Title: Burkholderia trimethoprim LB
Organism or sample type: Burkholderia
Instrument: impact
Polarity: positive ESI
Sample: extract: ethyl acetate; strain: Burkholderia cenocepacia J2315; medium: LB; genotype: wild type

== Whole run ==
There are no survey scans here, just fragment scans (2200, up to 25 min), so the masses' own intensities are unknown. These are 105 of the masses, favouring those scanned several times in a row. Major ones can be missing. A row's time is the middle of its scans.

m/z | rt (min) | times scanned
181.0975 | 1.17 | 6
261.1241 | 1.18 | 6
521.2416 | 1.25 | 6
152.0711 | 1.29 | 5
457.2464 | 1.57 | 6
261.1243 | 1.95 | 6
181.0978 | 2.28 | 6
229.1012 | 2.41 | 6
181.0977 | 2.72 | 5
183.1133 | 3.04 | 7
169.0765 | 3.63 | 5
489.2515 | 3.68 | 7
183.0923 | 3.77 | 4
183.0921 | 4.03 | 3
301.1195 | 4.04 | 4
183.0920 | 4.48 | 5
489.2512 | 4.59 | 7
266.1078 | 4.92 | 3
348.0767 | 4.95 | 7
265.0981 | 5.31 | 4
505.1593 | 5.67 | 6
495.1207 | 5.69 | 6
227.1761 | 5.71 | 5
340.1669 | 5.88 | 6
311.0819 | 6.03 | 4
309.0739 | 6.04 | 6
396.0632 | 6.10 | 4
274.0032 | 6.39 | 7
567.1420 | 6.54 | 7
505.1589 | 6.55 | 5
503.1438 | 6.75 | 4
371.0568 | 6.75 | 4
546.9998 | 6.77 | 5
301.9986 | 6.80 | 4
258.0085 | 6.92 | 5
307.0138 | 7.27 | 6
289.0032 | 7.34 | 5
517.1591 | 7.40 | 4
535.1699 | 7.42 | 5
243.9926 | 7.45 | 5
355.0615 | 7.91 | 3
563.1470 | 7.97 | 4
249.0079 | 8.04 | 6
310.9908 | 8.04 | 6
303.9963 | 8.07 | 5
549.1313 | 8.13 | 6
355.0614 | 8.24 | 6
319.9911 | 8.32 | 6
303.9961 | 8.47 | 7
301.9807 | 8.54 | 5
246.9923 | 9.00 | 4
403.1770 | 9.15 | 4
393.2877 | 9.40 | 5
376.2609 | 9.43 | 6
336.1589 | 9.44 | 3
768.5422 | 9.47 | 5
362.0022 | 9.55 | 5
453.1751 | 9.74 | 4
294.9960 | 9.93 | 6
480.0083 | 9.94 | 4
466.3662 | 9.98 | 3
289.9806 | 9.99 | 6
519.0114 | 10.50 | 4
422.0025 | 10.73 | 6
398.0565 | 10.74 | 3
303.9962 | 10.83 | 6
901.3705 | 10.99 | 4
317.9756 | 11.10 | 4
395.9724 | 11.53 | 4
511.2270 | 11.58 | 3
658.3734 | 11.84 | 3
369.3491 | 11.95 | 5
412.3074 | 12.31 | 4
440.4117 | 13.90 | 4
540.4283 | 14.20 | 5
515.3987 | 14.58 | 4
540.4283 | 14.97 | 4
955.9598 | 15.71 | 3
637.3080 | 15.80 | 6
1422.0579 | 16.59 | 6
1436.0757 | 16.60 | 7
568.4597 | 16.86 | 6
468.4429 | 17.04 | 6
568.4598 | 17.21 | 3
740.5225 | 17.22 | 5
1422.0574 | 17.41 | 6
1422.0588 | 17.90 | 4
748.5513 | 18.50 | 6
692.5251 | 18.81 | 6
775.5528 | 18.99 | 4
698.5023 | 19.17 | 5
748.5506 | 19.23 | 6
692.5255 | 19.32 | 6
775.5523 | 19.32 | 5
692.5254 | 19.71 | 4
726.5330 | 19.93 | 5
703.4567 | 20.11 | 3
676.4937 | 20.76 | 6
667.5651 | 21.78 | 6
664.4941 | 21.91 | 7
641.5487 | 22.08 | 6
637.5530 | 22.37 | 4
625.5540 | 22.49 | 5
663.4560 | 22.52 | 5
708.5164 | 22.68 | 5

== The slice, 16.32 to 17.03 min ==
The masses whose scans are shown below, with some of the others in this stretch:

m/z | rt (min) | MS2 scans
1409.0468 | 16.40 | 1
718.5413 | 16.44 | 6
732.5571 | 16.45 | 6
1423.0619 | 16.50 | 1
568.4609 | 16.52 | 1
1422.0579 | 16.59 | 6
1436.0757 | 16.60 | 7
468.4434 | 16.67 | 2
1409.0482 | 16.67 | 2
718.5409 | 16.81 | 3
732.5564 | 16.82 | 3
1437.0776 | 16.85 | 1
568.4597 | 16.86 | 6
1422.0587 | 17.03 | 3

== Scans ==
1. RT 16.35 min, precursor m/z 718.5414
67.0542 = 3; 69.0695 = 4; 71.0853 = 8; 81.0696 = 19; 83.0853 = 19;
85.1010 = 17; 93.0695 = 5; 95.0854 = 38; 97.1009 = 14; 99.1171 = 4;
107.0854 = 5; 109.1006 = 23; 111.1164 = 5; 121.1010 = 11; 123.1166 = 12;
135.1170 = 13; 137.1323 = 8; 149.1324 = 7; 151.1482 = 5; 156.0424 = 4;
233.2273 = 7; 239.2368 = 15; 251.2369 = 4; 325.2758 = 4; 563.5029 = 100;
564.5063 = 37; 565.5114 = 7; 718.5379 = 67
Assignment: Composition C39H77NO8P+; not identified further. (p = 0.99). Likely class: Glycerophospholipids.
Peak assignments: 718.5379 = precursor; 563.5029 = C36H67O4+ loss of C3H10NO4P; 239.2368 = C16H31O+; 156.0424 = C3H11NO4P+; 151.1482 = C11H19+; 149.1324 = C11H17+; 137.1323 = C10H17+; 135.1170 = C10H15+; 123.1166 = C9H15+; 121.1010 = C9H13+; 111.1164 = C8H15+; 109.1006 = C8H13+; 107.0854 = C8H11+; 97.1009 = C7H13+; 95.0854 = C7H11+; 93.0695 = C7H9+; 85.1010 = C6H13+; 83.0853 = C6H11+; 81.0696 = C6H9+; 71.0853 = C5H11+

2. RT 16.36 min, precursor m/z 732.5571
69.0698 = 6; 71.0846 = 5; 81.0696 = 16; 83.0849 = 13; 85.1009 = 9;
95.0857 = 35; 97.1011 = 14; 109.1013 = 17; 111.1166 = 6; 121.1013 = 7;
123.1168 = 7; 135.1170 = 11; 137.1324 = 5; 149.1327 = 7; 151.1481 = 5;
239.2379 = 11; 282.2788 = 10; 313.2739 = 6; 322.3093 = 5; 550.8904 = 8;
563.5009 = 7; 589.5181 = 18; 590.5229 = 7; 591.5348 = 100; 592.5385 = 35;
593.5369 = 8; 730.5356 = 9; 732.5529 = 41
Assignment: Level 3: PE 35:1 | C40H78NO8P | [M+H]+.
Peak assignments: 732.5529 = precursor; 591.5348 = C38H71O4+ loss of C2H8NO4P; 589.5181 = C38H69O4+; 563.5009 = C36H67O4+ loss of C4H12NO4P; 322.3093 = C21H40NO+; 313.2739 = C19H37O3+; 282.2788 = C18H36NO+; 151.1481 = C11H19+; 149.1327 = C11H17+; 137.1324 = C10H17+; 135.1170 = C10H15+; 123.1168 = C9H15+; 121.1013 = C9H13+; 111.1166 = C8H15+; 109.1013 = C8H13+; 97.1011 = C7H13+; 95.0857 = C7H11+; 85.1009 = C6H13+; 83.0849 = C6H11+; 81.0696 = C6H9+; 71.0846 = C5H11+; 69.0698 = C5H9+

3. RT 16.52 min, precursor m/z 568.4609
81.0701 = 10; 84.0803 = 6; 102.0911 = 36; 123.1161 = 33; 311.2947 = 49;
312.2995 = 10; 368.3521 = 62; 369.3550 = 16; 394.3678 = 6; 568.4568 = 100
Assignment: C33H62NO6+; most likely C33H61NO6 as [M+H]+. No structure assigned. (p = 0.97). Likely class: Fatty Acyls.
Peak assignments: 568.4568 = precursor; 394.3678 = C25H48NO2+ loss of C8H14O4; 368.3521 = C23H46NO2+; 311.2947 = C20H39O2+; 123.1161 = C9H15+; 102.0911 = C5H12NO+; 84.0803 = C5H10N+; 81.0701 = C6H9+
Structure candidates for C33H61NO6 [M+H]+, most likely first: CCCCCCCCCCCCCCCCCC(=O)OCCN1C(C)(C)CC(OC(=O)CCC(=O)O)CC1(C)C (in silico): 22%; none of these: 78%

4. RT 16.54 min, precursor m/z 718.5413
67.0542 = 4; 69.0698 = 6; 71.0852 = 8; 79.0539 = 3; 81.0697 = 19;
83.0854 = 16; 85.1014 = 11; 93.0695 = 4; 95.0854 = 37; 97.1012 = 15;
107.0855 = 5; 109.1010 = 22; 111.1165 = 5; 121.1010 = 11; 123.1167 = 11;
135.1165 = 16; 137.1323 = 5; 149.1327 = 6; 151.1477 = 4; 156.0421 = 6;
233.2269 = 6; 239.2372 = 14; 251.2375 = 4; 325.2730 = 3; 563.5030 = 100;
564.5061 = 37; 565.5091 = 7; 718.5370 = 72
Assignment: Composition C39H77NO8P+; not identified further. (p = 0.99). Likely class: Glycerophospholipids.
Peak assignments: 718.5370 = precursor; 563.5030 = C36H67O4+ loss of C3H10NO4P; 251.2375 = C17H31O+; 239.2372 = C16H31O+; 233.2269 = C17H29+; 156.0421 = C3H11NO4P+; 151.1477 = C11H19+; 149.1327 = C11H17+; 137.1323 = C10H17+; 135.1165 = C10H15+; 123.1167 = C9H15+; 121.1010 = C9H13+; 111.1165 = C8H15+; 109.1010 = C8H13+; 107.0855 = C8H11+; 97.1012 = C7H13+; 95.0854 = C7H11+; 93.0695 = C7H9+; 85.1014 = C6H13+; 83.0854 = C6H11+; 81.0697 = C6H9+; 71.0852 = C5H11+; 69.0698 = C5H9+; 67.0542 = C5H7+

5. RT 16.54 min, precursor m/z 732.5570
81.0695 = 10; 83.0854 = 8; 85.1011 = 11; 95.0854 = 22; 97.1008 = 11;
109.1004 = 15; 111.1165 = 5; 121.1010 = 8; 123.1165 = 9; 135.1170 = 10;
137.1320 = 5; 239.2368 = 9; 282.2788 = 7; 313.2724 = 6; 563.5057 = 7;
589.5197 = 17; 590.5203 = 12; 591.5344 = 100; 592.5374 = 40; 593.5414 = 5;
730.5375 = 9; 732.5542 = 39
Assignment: phosphatidylethanolamine; PE 35:1; C40H78NO8P; [M+H]+. Only the total of carbons and double bonds is known.
Peak assignments: 732.5542 = precursor; 591.5344 = C38H71O4+ loss of C2H8NO4P; 589.5197 = C38H69O4+; 313.2724 = C19H37O3+; 282.2788 = C18H36NO+; 239.2368 = C16H31O+; 137.1320 = C10H17+; 135.1170 = C10H15+; 123.1165 = C9H15+; 121.1010 = C9H13+; 111.1165 = C8H15+; 109.1004 = C8H13+; 97.1008 = C7H13+; 95.0854 = C7H11+; 85.1011 = C6H13+; 83.0854 = C6H11+; 81.0695 = C6H9+

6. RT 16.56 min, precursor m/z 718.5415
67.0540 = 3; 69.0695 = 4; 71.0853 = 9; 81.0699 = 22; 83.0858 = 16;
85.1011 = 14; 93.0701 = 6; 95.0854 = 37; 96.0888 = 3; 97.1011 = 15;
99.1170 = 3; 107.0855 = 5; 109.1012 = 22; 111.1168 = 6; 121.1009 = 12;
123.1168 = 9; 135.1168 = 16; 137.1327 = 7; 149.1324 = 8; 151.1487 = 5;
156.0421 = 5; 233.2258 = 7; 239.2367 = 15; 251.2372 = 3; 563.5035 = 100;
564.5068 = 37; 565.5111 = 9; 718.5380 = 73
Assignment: Composition C39H77NO8P+; not identified further. (p = 0.99). Likely class: Glycerophospholipids.
Peak assignments: 718.5380 = precursor; 563.5035 = C36H67O4+ loss of C3H10NO4P; 239.2367 = C16H31O+; 233.2258 = C17H29+; 156.0421 = C3H11NO4P+; 151.1487 = C11H19+; 149.1324 = C11H17+; 137.1327 = C10H17+; 135.1168 = C10H15+; 123.1168 = C9H15+; 121.1009 = C9H13+; 111.1168 = C8H15+; 109.1012 = C8H13+; 107.0855 = C8H11+; 97.1011 = C7H13+; 95.0854 = C7H11+; 93.0701 = C7H9+; 85.1011 = C6H13+; 83.0858 = C6H11+; 81.0699 = C6H9+; 71.0853 = C5H11+

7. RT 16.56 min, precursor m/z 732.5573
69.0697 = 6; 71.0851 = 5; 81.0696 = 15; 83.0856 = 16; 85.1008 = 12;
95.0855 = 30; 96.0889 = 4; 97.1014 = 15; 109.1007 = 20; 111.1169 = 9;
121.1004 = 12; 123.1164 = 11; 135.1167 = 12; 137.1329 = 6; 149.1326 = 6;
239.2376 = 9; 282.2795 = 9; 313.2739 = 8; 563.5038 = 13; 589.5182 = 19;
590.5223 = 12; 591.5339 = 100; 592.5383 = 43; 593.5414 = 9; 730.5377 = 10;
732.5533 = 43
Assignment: PE 35:1, C40H78NO8P, [M+H]+; phosphatidylethanolamine by its class-specific fragments.
Peak assignments: 732.5533 = precursor; 591.5339 = C38H71O4+ loss of C2H8NO4P; 589.5182 = C38H69O4+; 563.5038 = C36H67O4+ loss of C4H12NO4P; 313.2739 = C19H37O3+; 282.2795 = C18H36NO+; 149.1326 = C11H17+; 137.1329 = C10H17+; 135.1167 = C10H15+; 123.1164 = C9H15+; 121.1004 = C9H13+; 111.1169 = C8H15+; 109.1007 = C8H13+; 97.1014 = C7H13+; 95.0855 = C7H11+; 85.1008 = C6H13+; 83.0856 = C6H11+; 81.0696 = C6H9+; 71.0851 = C5H11+; 69.0697 = C5H9+

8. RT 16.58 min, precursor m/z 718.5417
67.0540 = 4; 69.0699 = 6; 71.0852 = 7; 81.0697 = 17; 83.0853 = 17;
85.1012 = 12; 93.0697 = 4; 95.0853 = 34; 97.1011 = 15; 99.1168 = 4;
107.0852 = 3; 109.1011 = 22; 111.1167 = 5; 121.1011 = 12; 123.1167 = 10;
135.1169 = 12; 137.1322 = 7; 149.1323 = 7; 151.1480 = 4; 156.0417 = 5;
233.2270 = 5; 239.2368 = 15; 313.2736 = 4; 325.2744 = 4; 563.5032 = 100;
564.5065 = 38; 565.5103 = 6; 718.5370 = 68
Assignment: Composition C39H77NO8P+; not identified further. (p = 0.99). Likely class: Glycerophospholipids.
Peak assignments: 718.5370 = precursor; 563.5032 = C36H67O4+ loss of C3H10NO4P; 239.2368 = C16H31O+; 233.2270 = C17H29+; 156.0417 = C3H11NO4P+; 151.1480 = C11H19+; 149.1323 = C11H17+; 137.1322 = C10H17+; 135.1169 = C10H15+; 123.1167 = C9H15+; 121.1011 = C9H13+; 111.1167 = C8H15+; 109.1011 = C8H13+; 99.1168 = C7H15+; 97.1011 = C7H13+; 95.0853 = C7H11+; 93.0697 = C7H9+; 85.1012 = C6H13+; 83.0853 = C6H11+; 81.0697 = C6H9+; 71.0852 = C5H11+; 69.0699 = C5H9+

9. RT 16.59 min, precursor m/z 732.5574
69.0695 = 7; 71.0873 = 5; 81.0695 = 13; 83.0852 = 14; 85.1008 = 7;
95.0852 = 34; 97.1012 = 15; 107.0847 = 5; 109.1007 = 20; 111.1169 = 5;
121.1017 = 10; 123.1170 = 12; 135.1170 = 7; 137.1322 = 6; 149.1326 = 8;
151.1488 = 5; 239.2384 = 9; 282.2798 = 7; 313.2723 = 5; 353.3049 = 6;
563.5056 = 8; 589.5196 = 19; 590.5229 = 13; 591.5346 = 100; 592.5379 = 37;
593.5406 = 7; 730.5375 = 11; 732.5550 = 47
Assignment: phosphatidylethanolamine; PE 35:1; C40H78NO8P; [M+H]+.
Peak assignments: 732.5550 = precursor; 591.5346 = C38H71O4+ loss of C2H8NO4P; 589.5196 = C38H69O4+; 353.3049 = C22H41O3+; 313.2723 = C19H37O3+; 282.2798 = C18H36NO+; 151.1488 = C11H19+; 149.1326 = C11H17+; 137.1322 = C10H17+; 135.1170 = C10H15+; 123.1170 = C9H15+; 121.1017 = C9H13+; 111.1169 = C8H15+; 109.1007 = C8H13+; 107.0847 = C8H11+; 97.1012 = C7H13+; 95.0852 = C7H11+; 85.1008 = C6H13+; 83.0852 = C6H11+; 81.0695 = C6H9+; 69.0695 = C5H9+

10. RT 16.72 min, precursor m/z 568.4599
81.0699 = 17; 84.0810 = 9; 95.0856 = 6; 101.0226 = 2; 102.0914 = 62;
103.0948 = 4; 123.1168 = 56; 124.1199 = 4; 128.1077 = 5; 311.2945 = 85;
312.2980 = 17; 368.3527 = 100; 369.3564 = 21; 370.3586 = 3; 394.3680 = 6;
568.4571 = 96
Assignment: C33H62NO6+; most likely C33H61NO6 as [M+H]+. No structure assigned. (p = 0.96). Likely class: Fatty Acyls.
Peak assignments: 568.4571 = precursor; 394.3680 = C25H48NO2+ loss of C8H14O4; 368.3527 = C23H46NO2+; 311.2945 = C20H39O2+; 128.1077 = C7H14NO+; 123.1168 = C9H15+; 102.0914 = C5H12NO+; 95.0856 = C7H11+; 84.0810 = C5H10N+; 81.0699 = C6H9+
Structure candidates for C33H61NO6 [M+H]+, most likely first: CCCCCCCCCCCCCCCCCC(=O)OCCN1C(C)(C)CC(OC(=O)CCC(=O)O)CC1(C)C (in silico): 22%; none of these: 78%

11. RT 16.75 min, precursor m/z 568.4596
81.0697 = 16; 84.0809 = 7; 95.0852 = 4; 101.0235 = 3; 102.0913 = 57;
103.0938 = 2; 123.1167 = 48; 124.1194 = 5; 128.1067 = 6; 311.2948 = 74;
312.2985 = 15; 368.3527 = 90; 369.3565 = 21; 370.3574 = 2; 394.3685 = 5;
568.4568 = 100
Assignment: C33H62NO6+; most likely C33H61NO6 as [M+H]+. No structure assigned. (p = 0.96). Likely class: Fatty Acyls.
Peak assignments: 568.4568 = precursor; 394.3685 = C25H48NO2+ loss of C8H14O4; 368.3527 = C23H46NO2+; 311.2948 = C20H39O2+; 128.1067 = C7H14NO+; 123.1167 = C9H15+; 102.0913 = C5H12NO+; 95.0852 = C7H11+; 84.0809 = C5H10N+; 81.0697 = C6H9+
Structure candidates for C33H61NO6 [M+H]+, most likely first: CCCCCCCCCCCCCCCCCC(=O)OCCN1C(C)(C)CC(OC(=O)CCC(=O)O)CC1(C)C (in silico): 22%; none of these: 78%

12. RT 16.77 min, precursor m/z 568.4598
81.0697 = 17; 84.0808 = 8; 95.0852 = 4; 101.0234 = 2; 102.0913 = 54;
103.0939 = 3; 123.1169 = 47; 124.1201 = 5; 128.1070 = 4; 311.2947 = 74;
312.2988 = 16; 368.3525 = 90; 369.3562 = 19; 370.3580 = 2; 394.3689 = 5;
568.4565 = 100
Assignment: C33H62NO6+; most likely C33H61NO6 as [M+H]+. No structure assigned. (p = 0.97). Likely class: Fatty Acyls.
Peak assignments: 568.4565 = precursor; 394.3689 = C25H48NO2+ loss of C8H14O4; 368.3525 = C23H46NO2+; 311.2947 = C20H39O2+; 123.1169 = C9H15+; 102.0913 = C5H12NO+; 95.0852 = C7H11+; 84.0808 = C5H10N+; 81.0697 = C6H9+
Structure candidates for C33H61NO6 [M+H]+, most likely first: CCCCCCCCCCCCCCCCCC(=O)OCCN1C(C)(C)CC(OC(=O)CCC(=O)O)CC1(C)C (in silico): 22%; none of these: 78%

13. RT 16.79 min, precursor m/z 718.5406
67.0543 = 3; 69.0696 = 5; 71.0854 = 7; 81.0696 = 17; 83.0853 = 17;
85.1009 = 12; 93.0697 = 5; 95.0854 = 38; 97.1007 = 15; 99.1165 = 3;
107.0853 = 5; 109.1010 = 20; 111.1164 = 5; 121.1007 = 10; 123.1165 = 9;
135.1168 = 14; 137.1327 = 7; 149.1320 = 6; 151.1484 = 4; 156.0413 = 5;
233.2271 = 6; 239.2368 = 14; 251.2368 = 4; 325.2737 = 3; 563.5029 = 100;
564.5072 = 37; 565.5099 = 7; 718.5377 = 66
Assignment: Composition C39H77NO8P+; not identified further. (p = 0.99). Likely class: Glycerophospholipids.
Peak assignments: 718.5377 = precursor; 563.5029 = C36H67O4+ loss of C3H10NO4P; 239.2368 = C16H31O+; 156.0413 = C3H11NO4P+; 151.1484 = C11H19+; 149.1320 = C11H17+; 137.1327 = C10H17+; 135.1168 = C10H15+; 123.1165 = C9H15+; 121.1007 = C9H13+; 111.1164 = C8H15+; 109.1010 = C8H13+; 107.0853 = C8H11+; 97.1007 = C7H13+; 95.0854 = C7H11+; 93.0697 = C7H9+; 85.1009 = C6H13+; 83.0853 = C6H11+; 81.0696 = C6H9+; 71.0854 = C5H11+; 69.0696 = C5H9+

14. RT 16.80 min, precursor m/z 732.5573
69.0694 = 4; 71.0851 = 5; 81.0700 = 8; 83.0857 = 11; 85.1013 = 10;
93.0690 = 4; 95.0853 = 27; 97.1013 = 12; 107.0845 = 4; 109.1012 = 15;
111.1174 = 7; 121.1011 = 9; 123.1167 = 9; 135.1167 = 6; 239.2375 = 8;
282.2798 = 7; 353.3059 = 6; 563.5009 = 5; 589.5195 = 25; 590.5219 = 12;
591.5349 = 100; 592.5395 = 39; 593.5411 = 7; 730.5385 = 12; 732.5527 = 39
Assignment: Level 3: PE 35:1 | C40H78NO8P | [M+H]+. Only the total of carbons and double bonds is known.
Peak assignments: 732.5527 = precursor; 591.5349 = C38H71O4+ loss of C2H8NO4P; 589.5195 = C38H69O4+; 563.5009 = C36H67O4+ loss of C4H12NO4P; 353.3059 = C22H41O3+; 282.2798 = C18H36NO+; 239.2375 = C16H31O+; 135.1167 = C10H15+; 123.1167 = C9H15+; 121.1011 = C9H13+; 111.1174 = C8H15+; 109.1012 = C8H13+; 107.0845 = C8H11+; 97.1013 = C7H13+; 95.0853 = C7H11+; 93.0690 = C7H9+; 85.1013 = C6H13+; 83.0857 = C6H11+; 81.0700 = C6H9+; 71.0851 = C5H11+; 69.0694 = C5H9+

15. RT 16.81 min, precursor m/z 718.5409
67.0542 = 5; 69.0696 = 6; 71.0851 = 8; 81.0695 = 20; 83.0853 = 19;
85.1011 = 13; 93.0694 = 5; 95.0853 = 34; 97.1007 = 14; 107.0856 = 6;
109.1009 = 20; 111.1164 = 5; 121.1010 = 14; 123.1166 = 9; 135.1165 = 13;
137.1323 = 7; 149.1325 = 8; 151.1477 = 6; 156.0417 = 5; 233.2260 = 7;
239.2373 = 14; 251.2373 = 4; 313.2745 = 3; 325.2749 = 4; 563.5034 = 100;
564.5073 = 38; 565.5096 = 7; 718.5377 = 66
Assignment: Composition C39H77NO8P+; not identified further. (p = 0.99). Likely class: Glycerophospholipids.
Peak assignments: 718.5377 = precursor; 563.5034 = C36H67O4+ loss of C3H10NO4P; 239.2373 = C16H31O+; 233.2260 = C17H29+; 156.0417 = C3H11NO4P+; 151.1477 = C11H19+; 149.1325 = C11H17+; 137.1323 = C10H17+; 135.1165 = C10H15+; 123.1166 = C9H15+; 121.1010 = C9H13+; 111.1164 = C8H15+; 109.1009 = C8H13+; 107.0856 = C8H11+; 97.1007 = C7H13+; 95.0853 = C7H11+; 93.0694 = C7H9+; 85.1011 = C6H13+; 83.0853 = C6H11+; 81.0695 = C6H9+; 71.0851 = C5H11+; 69.0696 = C5H9+; 67.0542 = C5H7+

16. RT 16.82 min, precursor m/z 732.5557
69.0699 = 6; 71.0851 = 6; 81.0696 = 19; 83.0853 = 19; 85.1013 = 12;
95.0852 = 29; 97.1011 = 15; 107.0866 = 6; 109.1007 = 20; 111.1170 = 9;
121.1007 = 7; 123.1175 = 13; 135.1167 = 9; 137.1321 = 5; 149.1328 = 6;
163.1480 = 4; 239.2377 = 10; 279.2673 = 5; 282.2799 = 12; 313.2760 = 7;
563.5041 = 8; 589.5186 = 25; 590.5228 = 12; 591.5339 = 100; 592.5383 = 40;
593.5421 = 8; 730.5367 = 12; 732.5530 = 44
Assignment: phosphatidylethanolamine; PE 35:1; C40H78NO8P; [M+H]+.
Peak assignments: 732.5530 = precursor; 591.5339 = C38H71O4+ loss of C2H8NO4P; 589.5186 = C38H69O4+; 563.5041 = C36H67O4+ loss of C4H12NO4P; 282.2799 = C18H36NO+; 279.2673 = C19H35O+; 163.1480 = C12H19+; 149.1328 = C11H17+; 137.1321 = C10H17+; 135.1167 = C10H15+; 123.1175 = C9H15+; 121.1007 = C9H13+; 111.1170 = C8H15+; 109.1007 = C8H13+; 97.1011 = C7H13+; 95.0852 = C7H11+; 85.1013 = C6H13+; 83.0853 = C6H11+; 81.0696 = C6H9+; 71.0851 = C5H11+; 69.0699 = C5H9+

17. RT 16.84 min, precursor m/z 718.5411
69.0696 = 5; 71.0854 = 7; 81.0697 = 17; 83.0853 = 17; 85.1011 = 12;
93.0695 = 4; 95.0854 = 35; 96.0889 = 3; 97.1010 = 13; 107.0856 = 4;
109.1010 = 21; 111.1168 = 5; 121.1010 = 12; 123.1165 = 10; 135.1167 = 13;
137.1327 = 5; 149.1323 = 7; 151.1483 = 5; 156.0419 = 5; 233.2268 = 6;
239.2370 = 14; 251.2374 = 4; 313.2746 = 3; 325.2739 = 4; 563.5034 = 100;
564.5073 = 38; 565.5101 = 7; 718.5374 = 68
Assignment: Composition C39H77NO8P+; not identified further. (p = 0.99). Likely class: Glycerophospholipids.
Peak assignments: 718.5374 = precursor; 563.5034 = C36H67O4+ loss of C3H10NO4P; 325.2739 = C20H37O3+; 239.2370 = C16H31O+; 233.2268 = C17H29+; 156.0419 = C3H11NO4P+; 151.1483 = C11H19+; 149.1323 = C11H17+; 137.1327 = C10H17+; 135.1167 = C10H15+; 123.1165 = C9H15+; 121.1010 = C9H13+; 111.1168 = C8H15+; 109.1010 = C8H13+; 97.1010 = C7H13+; 95.0854 = C7H11+; 93.0695 = C7H9+; 85.1011 = C6H13+; 83.0853 = C6H11+; 81.0697 = C6H9+; 71.0854 = C5H11+; 69.0696 = C5H9+

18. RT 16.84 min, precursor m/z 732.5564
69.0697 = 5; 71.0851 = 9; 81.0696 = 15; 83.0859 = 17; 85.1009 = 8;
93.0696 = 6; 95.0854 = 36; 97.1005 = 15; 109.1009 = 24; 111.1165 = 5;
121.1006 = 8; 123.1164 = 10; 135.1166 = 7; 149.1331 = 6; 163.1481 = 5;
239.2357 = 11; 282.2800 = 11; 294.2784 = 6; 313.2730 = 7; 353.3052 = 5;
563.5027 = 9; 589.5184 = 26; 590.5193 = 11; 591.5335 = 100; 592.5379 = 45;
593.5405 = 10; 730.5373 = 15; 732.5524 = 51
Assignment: PE 35:1, C40H78NO8P, [M+H]+; phosphatidylethanolamine by its class-specific fragments.
Peak assignments: 732.5524 = precursor; 591.5335 = C38H71O4+ loss of C2H8NO4P; 589.5184 = C38H69O4+; 563.5027 = C36H67O4+ loss of C4H12NO4P; 353.3052 = C22H41O3+; 313.2730 = C19H37O3+; 294.2784 = C19H36NO+; 239.2357 = C16H31O+; 163.1481 = C12H19+; 149.1331 = C11H17+; 135.1166 = C10H15+; 123.1164 = C9H15+; 121.1006 = C9H13+; 111.1165 = C8H15+; 109.1009 = C8H13+; 97.1005 = C7H13+; 95.0854 = C7H11+; 93.0696 = C7H9+; 85.1009 = C6H13+; 83.0859 = C6H11+; 81.0696 = C6H9+; 71.0851 = C5H11+; 69.0697 = C5H9+

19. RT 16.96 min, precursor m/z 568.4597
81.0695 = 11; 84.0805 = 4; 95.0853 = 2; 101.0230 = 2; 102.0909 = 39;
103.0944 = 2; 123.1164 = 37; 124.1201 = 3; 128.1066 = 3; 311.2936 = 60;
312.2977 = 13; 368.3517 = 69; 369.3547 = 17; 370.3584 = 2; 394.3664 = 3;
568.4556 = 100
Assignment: C33H62NO6+; most likely C33H61NO6 as [M+H]+. No structure assigned. (p = 0.96). Likely class: Fatty Acyls.
Peak assignments: 568.4556 = precursor; 394.3664 = C25H48NO2+ loss of C8H14O4; 368.3517 = C23H46NO2+; 311.2936 = C20H39O2+; 128.1066 = C7H14NO+; 123.1164 = C9H15+; 102.0909 = C5H12NO+; 84.0805 = C5H10N+; 81.0695 = C6H9+
Structure candidates for C33H61NO6 [M+H]+, most likely first: CCCCCCCCCCCCCCCCCC(=O)OCCN1C(C)(C)CC(OC(=O)CCC(=O)O)CC1(C)C (in silico): 22%; none of these: 78%

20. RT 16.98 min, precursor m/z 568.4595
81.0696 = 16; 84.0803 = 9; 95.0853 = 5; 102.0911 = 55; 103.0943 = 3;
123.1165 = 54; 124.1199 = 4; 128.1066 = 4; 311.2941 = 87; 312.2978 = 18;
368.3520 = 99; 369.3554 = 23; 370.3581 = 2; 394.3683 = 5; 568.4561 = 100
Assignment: C33H62NO6+; most likely C33H61NO6 as [M+H]+. No structure assigned. (p = 0.96). Likely class: Fatty Acyls.
Peak assignments: 568.4561 = precursor; 394.3683 = C25H48NO2+ loss of C8H14O4; 368.3520 = C23H46NO2+; 311.2941 = C20H39O2+; 128.1066 = C7H14NO+; 123.1165 = C9H15+; 102.0911 = C5H12NO+; 95.0853 = C7H11+; 84.0803 = C5H10N+; 81.0696 = C6H9+
Structure candidates for C33H61NO6 [M+H]+, most likely first: CCCCCCCCCCCCCCCCCC(=O)OCCN1C(C)(C)CC(OC(=O)CCC(=O)O)CC1(C)C (in silico): 22%; none of these: 78%

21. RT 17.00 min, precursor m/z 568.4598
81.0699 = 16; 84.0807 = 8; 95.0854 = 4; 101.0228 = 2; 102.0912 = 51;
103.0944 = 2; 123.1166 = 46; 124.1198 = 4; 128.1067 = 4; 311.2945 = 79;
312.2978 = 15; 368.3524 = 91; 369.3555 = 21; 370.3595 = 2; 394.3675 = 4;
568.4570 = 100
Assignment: C33H62NO6+; most likely C33H61NO6 as [M+H]+. No structure assigned. (p = 0.96). Likely class: Fatty Acyls.
Peak assignments: 568.4570 = precursor; 394.3675 = C25H48NO2+ loss of C8H14O4; 368.3524 = C23H46NO2+; 311.2945 = C20H39O2+; 128.1067 = C7H14NO+; 123.1166 = C9H15+; 102.0912 = C5H12NO+; 95.0854 = C7H11+; 84.0807 = C5H10N+; 81.0699 = C6H9+
Structure candidates for C33H61NO6 [M+H]+, most likely first: CCCCCCCCCCCCCCCCCC(=O)OCCN1C(C)(C)CC(OC(=O)CCC(=O)O)CC1(C)C (in silico): 22%; none of these: 78%

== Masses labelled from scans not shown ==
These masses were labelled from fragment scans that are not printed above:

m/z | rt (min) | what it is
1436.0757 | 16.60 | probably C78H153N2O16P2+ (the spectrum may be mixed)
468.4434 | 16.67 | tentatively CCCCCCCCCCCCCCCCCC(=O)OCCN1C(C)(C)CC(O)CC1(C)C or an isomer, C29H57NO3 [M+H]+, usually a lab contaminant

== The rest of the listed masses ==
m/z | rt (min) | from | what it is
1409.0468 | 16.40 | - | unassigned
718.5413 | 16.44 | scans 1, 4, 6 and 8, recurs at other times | C39H77NO8P+ (perhaps background, or a peak's tail)
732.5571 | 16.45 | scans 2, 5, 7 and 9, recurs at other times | PE 35:1, C40H78NO8P [M+H]+ (perhaps background, or a peak's tail)
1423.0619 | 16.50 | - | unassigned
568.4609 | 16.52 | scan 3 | probably C33H61NO6 [M+H]+
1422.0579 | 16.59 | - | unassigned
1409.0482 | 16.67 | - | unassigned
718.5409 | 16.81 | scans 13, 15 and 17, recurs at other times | C39H77NO8P+ (perhaps background, or a peak's tail)
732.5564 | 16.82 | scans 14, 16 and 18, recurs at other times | PE 35:1, C40H78NO8P [M+H]+ (perhaps background, or a peak's tail)
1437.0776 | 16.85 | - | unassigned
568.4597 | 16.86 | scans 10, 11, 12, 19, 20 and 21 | probably C33H61NO6 [M+H]+
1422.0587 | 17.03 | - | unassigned